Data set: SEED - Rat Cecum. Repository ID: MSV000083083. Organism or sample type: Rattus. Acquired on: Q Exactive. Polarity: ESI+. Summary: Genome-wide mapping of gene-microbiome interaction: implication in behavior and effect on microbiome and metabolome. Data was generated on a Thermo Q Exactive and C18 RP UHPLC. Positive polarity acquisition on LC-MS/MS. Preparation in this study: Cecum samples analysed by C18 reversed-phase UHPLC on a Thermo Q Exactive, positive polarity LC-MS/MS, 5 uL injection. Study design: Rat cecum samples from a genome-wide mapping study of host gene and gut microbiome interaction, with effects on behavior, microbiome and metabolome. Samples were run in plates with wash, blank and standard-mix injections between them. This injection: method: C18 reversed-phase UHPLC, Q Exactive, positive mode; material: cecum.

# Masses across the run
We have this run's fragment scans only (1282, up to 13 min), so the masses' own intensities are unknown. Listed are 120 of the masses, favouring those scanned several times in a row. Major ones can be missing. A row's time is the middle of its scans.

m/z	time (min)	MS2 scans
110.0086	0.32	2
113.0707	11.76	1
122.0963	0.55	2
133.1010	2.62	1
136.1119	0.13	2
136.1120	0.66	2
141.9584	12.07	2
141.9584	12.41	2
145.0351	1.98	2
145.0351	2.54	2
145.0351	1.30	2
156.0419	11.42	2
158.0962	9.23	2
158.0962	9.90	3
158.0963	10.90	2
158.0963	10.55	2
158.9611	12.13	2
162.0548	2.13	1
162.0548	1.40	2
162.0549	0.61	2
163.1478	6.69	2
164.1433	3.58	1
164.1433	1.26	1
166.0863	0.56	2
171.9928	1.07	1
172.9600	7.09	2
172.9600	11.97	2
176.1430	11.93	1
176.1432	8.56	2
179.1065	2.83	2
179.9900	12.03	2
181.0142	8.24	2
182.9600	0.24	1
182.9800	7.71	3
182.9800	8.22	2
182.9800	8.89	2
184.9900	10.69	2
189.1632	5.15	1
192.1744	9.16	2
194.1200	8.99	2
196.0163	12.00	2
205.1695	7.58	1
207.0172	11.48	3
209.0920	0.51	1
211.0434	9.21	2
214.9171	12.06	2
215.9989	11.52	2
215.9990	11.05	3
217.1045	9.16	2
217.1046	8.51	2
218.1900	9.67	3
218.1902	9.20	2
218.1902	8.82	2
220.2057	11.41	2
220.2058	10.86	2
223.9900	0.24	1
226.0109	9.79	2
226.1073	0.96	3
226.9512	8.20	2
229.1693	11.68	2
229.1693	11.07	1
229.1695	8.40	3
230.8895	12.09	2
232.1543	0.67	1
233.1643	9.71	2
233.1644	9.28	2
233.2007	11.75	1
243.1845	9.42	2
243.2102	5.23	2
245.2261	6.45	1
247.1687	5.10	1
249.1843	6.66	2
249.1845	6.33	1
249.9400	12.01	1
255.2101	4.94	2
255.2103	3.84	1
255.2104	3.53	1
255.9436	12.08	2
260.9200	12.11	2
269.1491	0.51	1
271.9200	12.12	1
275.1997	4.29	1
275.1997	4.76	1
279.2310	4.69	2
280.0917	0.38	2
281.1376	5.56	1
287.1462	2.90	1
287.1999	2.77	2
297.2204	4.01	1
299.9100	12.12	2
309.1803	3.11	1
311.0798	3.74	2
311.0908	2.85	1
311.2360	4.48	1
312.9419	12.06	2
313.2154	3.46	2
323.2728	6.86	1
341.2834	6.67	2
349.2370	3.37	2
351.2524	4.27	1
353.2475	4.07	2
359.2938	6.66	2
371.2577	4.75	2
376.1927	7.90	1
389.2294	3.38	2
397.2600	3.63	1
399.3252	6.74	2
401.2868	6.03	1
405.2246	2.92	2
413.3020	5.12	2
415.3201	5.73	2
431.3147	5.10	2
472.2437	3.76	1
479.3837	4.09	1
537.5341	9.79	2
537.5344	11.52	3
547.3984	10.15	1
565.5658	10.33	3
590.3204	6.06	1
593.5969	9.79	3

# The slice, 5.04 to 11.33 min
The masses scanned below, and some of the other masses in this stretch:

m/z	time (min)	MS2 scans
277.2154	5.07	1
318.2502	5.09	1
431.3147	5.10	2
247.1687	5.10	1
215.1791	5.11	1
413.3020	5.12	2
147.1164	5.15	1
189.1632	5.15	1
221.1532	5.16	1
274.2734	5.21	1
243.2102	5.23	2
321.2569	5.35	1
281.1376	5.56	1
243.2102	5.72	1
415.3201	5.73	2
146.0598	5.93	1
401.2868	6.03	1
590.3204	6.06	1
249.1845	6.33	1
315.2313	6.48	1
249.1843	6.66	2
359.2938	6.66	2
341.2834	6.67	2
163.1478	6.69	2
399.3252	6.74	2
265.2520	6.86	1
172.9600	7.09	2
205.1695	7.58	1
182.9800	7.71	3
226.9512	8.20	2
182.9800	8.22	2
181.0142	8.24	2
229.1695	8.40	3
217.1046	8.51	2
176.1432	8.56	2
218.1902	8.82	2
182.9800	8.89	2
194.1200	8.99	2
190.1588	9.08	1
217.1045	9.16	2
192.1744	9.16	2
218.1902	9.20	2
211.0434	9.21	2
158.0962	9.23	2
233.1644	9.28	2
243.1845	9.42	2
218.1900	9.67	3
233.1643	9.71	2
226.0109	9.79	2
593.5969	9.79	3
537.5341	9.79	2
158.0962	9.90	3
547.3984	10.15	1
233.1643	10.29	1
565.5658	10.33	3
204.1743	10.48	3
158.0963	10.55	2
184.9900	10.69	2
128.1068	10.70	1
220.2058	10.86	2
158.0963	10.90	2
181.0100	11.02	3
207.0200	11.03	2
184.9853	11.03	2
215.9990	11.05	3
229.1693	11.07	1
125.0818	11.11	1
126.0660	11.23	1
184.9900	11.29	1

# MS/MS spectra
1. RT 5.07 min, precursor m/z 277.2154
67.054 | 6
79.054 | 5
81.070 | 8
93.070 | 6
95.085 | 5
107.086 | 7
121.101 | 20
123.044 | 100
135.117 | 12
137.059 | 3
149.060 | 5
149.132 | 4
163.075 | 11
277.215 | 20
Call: Composition C18H29O2+; not identified further. A better scan would help confirm this.
Annotated peaks: m/z 277.215 C18H29O2+ (precursor); m/z 163.075 C10H11O2+; m/z 149.132 C11H17+; m/z 149.060 C9H9O2+; m/z 135.117 C10H15+; m/z 123.044 C7H7O2+; m/z 121.101 C9H13+; m/z 107.086 C8H11+; m/z 95.085 C7H11+; m/z 93.070 C7H9+; m/z 81.070 C6H9+; m/z 79.054 C6H7+; m/z 67.054 C5H7+

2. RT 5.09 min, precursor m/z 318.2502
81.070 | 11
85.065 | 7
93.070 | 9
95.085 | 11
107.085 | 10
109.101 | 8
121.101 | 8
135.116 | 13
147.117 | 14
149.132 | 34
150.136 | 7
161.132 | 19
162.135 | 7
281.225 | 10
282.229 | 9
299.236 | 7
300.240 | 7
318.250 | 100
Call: Ion C21H33O2+, likely [M+H]+ of C21H32O2; structure open. The selected precursor is its M+1 isotope peak.

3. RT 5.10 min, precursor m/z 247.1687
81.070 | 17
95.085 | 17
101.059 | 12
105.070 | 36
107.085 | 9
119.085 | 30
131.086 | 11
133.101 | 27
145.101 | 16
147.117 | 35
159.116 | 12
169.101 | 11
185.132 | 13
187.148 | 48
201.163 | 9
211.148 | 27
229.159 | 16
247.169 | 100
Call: Composition C16H23O2+; not identified further.
Annotated peaks: m/z 247.169 C16H23O2+ (precursor); m/z 229.159 C16H21O+; m/z 211.148 C16H19+; m/z 201.163 C15H21+; m/z 187.148 C14H19+; m/z 185.132 C14H17+; m/z 169.101 C13H13+; m/z 159.116 C12H15+; m/z 147.117 C11H15+; m/z 145.101 C11H13+; m/z 133.101 C10H13+; m/z 131.086 C10H11+; m/z 119.085 C9H11+; m/z 107.085 C8H11+; m/z 105.070 C8H9+; m/z 101.059 C5H9O2+; m/z 95.085 C7H11+; m/z 81.070 C6H9+

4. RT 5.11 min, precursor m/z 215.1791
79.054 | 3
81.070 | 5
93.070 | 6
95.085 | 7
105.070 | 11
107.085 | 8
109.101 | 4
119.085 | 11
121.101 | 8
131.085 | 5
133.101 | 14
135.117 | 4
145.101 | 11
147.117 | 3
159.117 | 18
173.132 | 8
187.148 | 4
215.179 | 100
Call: Composition C16H23+; not identified further.
Annotated peaks: m/z 215.179 C16H23+ (precursor); m/z 187.148 C14H19+; m/z 173.132 C13H17+; m/z 159.117 C12H15+; m/z 147.117 C11H15+; m/z 145.101 C11H13+; m/z 135.117 C10H15+; m/z 133.101 C10H13+; m/z 131.085 C10H11+; m/z 121.101 C9H13+; m/z 119.085 C9H11+; m/z 109.101 C8H13+; m/z 107.085 C8H11+; m/z 105.070 C8H9+; m/z 95.085 C7H11+; m/z 93.070 C7H9+; m/z 81.070 C6H9+; m/z 79.054 C6H7+

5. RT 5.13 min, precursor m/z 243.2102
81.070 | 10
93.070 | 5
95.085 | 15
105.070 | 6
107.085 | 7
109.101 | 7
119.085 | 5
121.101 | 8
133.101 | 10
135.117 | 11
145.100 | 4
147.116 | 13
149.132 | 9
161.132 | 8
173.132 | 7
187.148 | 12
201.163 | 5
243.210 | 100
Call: Composition C18H27+; not identified further.
Annotated peaks: m/z 243.210 C18H27+ (precursor); m/z 201.163 C15H21+; m/z 187.148 C14H19+; m/z 173.132 C13H17+; m/z 161.132 C12H17+; m/z 149.132 C11H17+; m/z 147.116 C11H15+; m/z 145.100 C11H13+; m/z 135.117 C10H15+; m/z 133.101 C10H13+; m/z 121.101 C9H13+; m/z 119.085 C9H11+; m/z 109.101 C8H13+; m/z 107.085 C8H11+; m/z 105.070 C8H9+; m/z 95.085 C7H11+; m/z 93.070 C7H9+; m/z 81.070 C6H9+

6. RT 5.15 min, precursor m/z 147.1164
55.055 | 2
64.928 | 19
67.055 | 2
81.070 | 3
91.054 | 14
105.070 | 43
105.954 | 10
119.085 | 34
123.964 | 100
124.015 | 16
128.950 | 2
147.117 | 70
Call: Best ion formula, uncertain: C11H15+.

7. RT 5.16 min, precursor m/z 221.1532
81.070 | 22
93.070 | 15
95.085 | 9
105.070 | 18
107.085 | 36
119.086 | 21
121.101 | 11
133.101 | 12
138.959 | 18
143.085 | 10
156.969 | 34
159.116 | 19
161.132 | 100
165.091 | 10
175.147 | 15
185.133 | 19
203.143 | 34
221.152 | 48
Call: Ion C14H21O2+, likely [M+H]+ of C14H20O2; structure open.
Annotated peaks: m/z 221.152 C14H21O2+ (precursor); m/z 203.143 C14H19O+; m/z 185.133 C14H17+; m/z 175.147 C13H19+; m/z 165.091 C10H13O2+; m/z 161.132 C12H17+; m/z 159.116 C12H15+; m/z 143.085 C11H11+; m/z 133.101 C10H13+; m/z 121.101 C9H13+; m/z 119.086 C9H11+; m/z 107.085 C8H11+; m/z 105.070 C8H9+; m/z 95.085 C7H11+; m/z 93.070 C7H9+; m/z 81.070 C6H9+

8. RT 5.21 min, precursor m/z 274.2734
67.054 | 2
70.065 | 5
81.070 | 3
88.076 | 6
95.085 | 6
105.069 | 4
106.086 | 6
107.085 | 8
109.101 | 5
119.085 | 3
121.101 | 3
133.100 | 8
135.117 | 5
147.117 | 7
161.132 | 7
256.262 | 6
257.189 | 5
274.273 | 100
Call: Best ion formula, uncertain: C16H36NO2+.
Annotated peaks: m/z 274.273 C16H36NO2+ (precursor); m/z 135.117 C10H15+; m/z 121.101 C9H13+; m/z 109.101 C8H13+; m/z 107.085 C8H11+; m/z 106.086 C4H12NO2+; m/z 95.085 C7H11+; m/z 88.076 C4H10NO+; m/z 81.070 C6H9+; m/z 70.065 C4H8N+; m/z 67.054 C5H7+
Chance of each structure for C16H32O2 [M+NH4]+: Palmitic acid, CCCCCCCCCCCCCCCC(=O)O (0.10); none of these (0.90)

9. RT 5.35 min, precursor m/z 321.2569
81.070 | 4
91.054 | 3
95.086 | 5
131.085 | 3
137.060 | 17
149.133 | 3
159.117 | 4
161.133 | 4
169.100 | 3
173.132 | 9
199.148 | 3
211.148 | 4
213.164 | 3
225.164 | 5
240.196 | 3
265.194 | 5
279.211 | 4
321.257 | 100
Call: Best ion formula, uncertain: C24H33+. A better scan would help confirm this.
Annotated peaks: m/z 321.257 C24H33+ (precursor); m/z 279.211 C21H27+; m/z 265.194 C20H25+; m/z 225.164 C17H21+; m/z 213.164 C16H21+; m/z 211.148 C16H19+; m/z 199.148 C15H19+; m/z 173.132 C13H17+; m/z 169.100 C13H13+; m/z 161.133 C12H17+; m/z 159.117 C12H15+; m/z 149.133 C11H17+; m/z 131.085 C10H11+; m/z 95.086 C7H11+; m/z 91.054 C7H7+; m/z 81.070 C6H9+
Chance of each structure for C24H36O2 [M+H-2H2O]+: CC12CCC(O)CC1=CC(O)C1C2CCC2(C)C(C3=CCCC3)CCC12 (0.26); CC#CC(C)(O)C1CCC2C3CC=C4CC(O)CCC4(C)C3CCC21C (0.05); CC12CCC(C3=CCCC3)CC1=CC(O)C1C2CCC2(C)C(O)CCC12 (0.05); C=CCC1(O)CC2C3CC=C4CC(O)CCC4(C)C3CCC2(C)C1=CC (0.03); none of these (0.61)

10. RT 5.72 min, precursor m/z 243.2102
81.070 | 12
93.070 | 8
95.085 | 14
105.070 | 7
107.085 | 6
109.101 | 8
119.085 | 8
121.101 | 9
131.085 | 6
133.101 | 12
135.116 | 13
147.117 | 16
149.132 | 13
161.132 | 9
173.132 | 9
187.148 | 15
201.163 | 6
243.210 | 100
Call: Composition C18H27+; not identified further.
Annotated peaks: m/z 243.210 C18H27+ (precursor); m/z 201.163 C15H21+; m/z 187.148 C14H19+; m/z 173.132 C13H17+; m/z 161.132 C12H17+; m/z 149.132 C11H17+; m/z 147.117 C11H15+; m/z 135.116 C10H15+; m/z 133.101 C10H13+; m/z 131.085 C10H11+; m/z 121.101 C9H13+; m/z 119.085 C9H11+; m/z 109.101 C8H13+; m/z 107.085 C8H11+; m/z 105.070 C8H9+; m/z 95.085 C7H11+; m/z 93.070 C7H9+; m/z 81.070 C6H9+

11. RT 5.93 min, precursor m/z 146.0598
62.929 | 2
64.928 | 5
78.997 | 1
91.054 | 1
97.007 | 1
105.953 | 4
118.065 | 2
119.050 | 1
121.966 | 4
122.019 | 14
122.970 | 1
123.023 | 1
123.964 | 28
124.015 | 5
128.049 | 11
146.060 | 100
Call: Composition C9H8NO+; not identified further.

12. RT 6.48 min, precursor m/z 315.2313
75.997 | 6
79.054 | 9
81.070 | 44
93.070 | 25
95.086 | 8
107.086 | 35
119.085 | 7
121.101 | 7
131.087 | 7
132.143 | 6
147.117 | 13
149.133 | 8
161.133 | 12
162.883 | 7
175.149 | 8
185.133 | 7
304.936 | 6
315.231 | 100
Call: Ion C21H31O2+, likely [M+H]+ of C21H30O2; structure open. Class: Steroids and steroid derivatives.
Annotated peaks: m/z 315.231 C21H31O2+ (precursor); m/z 185.133 C14H17+; m/z 175.149 C13H19+; m/z 161.133 C12H17+; m/z 149.133 C11H17+; m/z 147.117 C11H15+; m/z 121.101 C9H13+; m/z 119.085 C9H11+; m/z 107.086 C8H11+; m/z 95.086 C7H11+; m/z 93.070 C7H9+; m/z 81.070 C6H9+; m/z 79.054 C6H7+
Chance of each structure for C21H30O2 [M+H]+: CC12CCC=CC1=CCC1C2CCC2(C)C(C(=O)CO)CCC12 (0.25); CC12CCC3C4CCCC=C4CCC3C1CCC21CCC(=O)O1 (0.05); CC12CC=CC=C1CCC1C2CCC2(C)C(CC(=O)O)CCC12 (0.03); CC(=O)C1=CC=C2C3CCC4CC(O)CCC4(C)C3CCC12C (in silico) (0.03); none of these (0.64)

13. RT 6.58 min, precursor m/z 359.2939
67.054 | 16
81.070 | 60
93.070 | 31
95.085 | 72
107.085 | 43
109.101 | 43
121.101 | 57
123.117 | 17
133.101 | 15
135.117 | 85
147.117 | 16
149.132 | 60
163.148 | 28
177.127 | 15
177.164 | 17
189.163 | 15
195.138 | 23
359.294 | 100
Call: [M+H-H2O]+, C24H40O3, CC(CCC(=O)O)C1CCC2C3CCC4CC(O)CCC4(C)C3CCC12C, Lithocholic acid [level 2]. Class: Lipids and lipid-like molecules / Steroids and steroid derivatives.
Annotated peaks: m/z 359.294 C24H39O2+ (precursor); m/z 195.138 C12H19O2+; m/z 189.163 C14H21+; m/z 177.164 C13H21+; m/z 177.127 C12H17O+; m/z 163.148 C12H19+; m/z 149.132 C11H17+; m/z 147.117 C11H15+; m/z 135.117 C10H15+; m/z 133.101 C10H13+; m/z 123.117 C9H15+; m/z 121.101 C9H13+; m/z 109.101 C8H13+; m/z 107.085 C8H11+; m/z 95.085 C7H11+; m/z 93.070 C7H9+; m/z 81.070 C6H9+; m/z 67.054 C5H7+

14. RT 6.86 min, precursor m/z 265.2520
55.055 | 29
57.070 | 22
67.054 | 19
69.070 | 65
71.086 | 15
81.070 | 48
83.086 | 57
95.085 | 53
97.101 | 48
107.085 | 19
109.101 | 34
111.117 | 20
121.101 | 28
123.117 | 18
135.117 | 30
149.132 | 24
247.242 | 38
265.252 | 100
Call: Lipid FA 18:1 (C18H34O2, [M+H-H2O]+), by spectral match. Compound class: fatty acid.
Annotated peaks: m/z 265.252 C18H33O+ (precursor); m/z 247.242 C18H31+; m/z 149.132 C11H17+; m/z 135.117 C10H15+; m/z 123.117 C9H15+; m/z 121.101 C9H13+; m/z 111.117 C8H15+; m/z 109.101 C8H13+; m/z 107.085 C8H11+; m/z 97.101 C7H13+; m/z 95.085 C7H11+; m/z 83.086 C6H11+; m/z 81.070 C6H9+; m/z 71.086 C5H11+; m/z 69.070 C5H9+; m/z 67.054 C5H7+; m/z 57.070 C4H9+; m/z 55.055 C4H7+

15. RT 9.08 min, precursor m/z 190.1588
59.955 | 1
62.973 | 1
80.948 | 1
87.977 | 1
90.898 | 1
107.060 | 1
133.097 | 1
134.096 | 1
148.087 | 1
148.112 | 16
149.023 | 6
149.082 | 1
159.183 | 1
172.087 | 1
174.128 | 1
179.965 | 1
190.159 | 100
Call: Composition C13H20N+; not identified further.
Annotated peaks: m/z 190.159 C13H20N+ (precursor); m/z 174.128 C12H16N+; m/z 148.112 C10H14N+; m/z 134.096 C9H12N+

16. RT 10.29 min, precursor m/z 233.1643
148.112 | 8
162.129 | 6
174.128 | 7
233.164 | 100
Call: Composition C14H21N2O+; not identified further.
Annotated peaks: m/z 233.164 C14H21N2O+ (precursor); m/z 174.128 C12H16N+; m/z 148.112 C10H14N+

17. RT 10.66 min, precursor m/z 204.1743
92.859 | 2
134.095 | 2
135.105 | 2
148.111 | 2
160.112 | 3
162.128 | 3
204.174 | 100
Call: Composition C14H22N+; not identified further.
Annotated peaks: m/z 204.174 C14H22N+ (precursor); m/z 162.128 C11H16N+; m/z 160.112 C11H14N+; m/z 135.105 C9H13N+•; m/z 134.095 C9H12N+

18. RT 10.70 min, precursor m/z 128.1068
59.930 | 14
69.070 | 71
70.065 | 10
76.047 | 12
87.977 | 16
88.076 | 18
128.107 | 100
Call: Composition C7H14NO+; not identified further.
Annotated peaks: m/z 128.107 C7H14NO+ (precursor); m/z 88.076 C4H10NO+; m/z 70.065 C4H8N+; m/z 69.070 C5H9+

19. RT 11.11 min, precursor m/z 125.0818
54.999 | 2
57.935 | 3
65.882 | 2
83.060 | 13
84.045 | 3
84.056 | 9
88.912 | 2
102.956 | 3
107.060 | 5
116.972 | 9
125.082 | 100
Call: Small ions: 84.056 C3H6N3+, 84.045 C4H6NO+, 83.060 C4H7N2+. Possible markers: 84.045 (glutamate or glutamine fragment).

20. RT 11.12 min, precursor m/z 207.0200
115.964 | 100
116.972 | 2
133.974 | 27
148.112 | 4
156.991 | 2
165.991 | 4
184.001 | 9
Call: Reads as inorganic or metal-containing ion. A better scan would help confirm this.

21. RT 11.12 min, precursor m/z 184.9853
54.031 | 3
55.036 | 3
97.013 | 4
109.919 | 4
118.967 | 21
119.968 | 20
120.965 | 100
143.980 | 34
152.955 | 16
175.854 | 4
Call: Reads as inorganic or metal-containing ion.

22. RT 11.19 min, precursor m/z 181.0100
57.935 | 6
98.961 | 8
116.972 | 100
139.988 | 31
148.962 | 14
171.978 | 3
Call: Reads as inorganic or metal-containing ion.

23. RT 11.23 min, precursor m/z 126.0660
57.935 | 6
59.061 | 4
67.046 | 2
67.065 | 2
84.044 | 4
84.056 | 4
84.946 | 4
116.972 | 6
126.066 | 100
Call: Ion C5H8N3O+, likely [M+H]+ of C5H7N3O; structure open.

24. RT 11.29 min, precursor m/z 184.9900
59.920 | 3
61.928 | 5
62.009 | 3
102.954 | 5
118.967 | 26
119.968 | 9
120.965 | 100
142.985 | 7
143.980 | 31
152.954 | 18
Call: Reads as inorganic or metal-containing ion.

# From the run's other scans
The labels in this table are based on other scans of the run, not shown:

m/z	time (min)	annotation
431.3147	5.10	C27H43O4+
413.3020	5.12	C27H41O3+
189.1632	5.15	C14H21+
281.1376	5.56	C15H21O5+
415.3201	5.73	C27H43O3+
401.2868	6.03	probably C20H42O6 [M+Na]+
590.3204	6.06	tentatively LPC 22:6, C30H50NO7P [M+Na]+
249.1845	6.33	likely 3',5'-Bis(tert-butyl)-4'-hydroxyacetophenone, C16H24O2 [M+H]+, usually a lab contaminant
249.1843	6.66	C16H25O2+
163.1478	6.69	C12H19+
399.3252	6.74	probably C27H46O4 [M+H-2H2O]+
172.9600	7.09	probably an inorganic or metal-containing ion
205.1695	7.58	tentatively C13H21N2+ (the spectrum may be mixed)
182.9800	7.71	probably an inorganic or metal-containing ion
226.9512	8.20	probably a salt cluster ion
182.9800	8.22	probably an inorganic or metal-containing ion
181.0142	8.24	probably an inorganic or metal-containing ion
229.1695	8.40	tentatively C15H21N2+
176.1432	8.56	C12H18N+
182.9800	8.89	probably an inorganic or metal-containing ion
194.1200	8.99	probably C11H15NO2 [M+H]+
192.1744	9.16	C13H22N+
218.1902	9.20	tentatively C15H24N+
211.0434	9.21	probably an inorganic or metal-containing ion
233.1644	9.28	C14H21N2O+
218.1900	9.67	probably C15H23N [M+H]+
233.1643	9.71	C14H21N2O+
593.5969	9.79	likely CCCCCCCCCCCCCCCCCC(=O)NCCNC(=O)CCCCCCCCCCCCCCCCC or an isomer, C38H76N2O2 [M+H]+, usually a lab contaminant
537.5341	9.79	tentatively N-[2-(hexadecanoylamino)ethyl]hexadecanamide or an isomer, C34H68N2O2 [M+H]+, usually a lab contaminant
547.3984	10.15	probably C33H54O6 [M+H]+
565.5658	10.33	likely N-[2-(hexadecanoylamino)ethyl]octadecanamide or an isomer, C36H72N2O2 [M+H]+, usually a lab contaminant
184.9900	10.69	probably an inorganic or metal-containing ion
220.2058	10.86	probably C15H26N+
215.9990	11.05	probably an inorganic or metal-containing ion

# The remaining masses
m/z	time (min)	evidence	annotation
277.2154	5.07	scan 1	probably C18H29O2+
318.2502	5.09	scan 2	perhaps an isotope peak of C21H33O2+
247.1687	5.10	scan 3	C16H23O2+
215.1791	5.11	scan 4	C16H23+
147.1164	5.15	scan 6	tentatively C11H15+
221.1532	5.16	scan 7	probably C14H20O2 [M+H]+
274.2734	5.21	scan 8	tentatively C16H36NO2+
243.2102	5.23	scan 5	C18H27+
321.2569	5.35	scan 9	tentatively C24H33+
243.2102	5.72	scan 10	C18H27+
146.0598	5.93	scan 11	probably C9H8NO+
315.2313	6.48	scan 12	probably C21H30O2 [M+H]+
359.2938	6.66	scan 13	putatively Lithocholic acid, C24H40O3 [M+H-H2O]+
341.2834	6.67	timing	probably [M+H-2H2O]+ of the molecule that gives 359.2938 (putatively Lithocholic acid)
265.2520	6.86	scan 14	putatively FA 18:1, C18H34O2 [M+H-H2O]+
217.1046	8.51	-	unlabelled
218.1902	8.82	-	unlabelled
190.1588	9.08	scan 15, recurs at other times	C13H20N+ (perhaps background, or a peak's tail)
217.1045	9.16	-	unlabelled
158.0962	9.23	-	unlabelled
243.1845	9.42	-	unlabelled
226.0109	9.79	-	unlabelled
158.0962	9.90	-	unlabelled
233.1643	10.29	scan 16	C14H21N2O+
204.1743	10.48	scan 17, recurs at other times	C14H22N+ (perhaps background, or a peak's tail)
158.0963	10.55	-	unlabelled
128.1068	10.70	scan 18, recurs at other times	C7H14NO+ (perhaps background, or a peak's tail)
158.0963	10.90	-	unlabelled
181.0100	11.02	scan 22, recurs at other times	probably an inorganic or metal-containing ion (perhaps background, or a peak's tail)
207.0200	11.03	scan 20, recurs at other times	probably an inorganic or metal-containing ion (perhaps background, or a peak's tail)
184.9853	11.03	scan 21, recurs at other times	probably an inorganic or metal-containing ion (perhaps background, or a peak's tail)
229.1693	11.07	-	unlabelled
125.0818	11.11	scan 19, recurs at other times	unlabelled (perhaps background, or a peak's tail)
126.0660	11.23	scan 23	probably C5H7N3O [M+H]+
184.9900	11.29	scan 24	probably an inorganic or metal-containing ion

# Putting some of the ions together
- At 6.66 min, 2 masses probably come from one molecule, putatively Lithocholic acid (C24H40O3): 359.2938 [M+H-H2O]+ and 341.2834 [M+H-2H2O]+.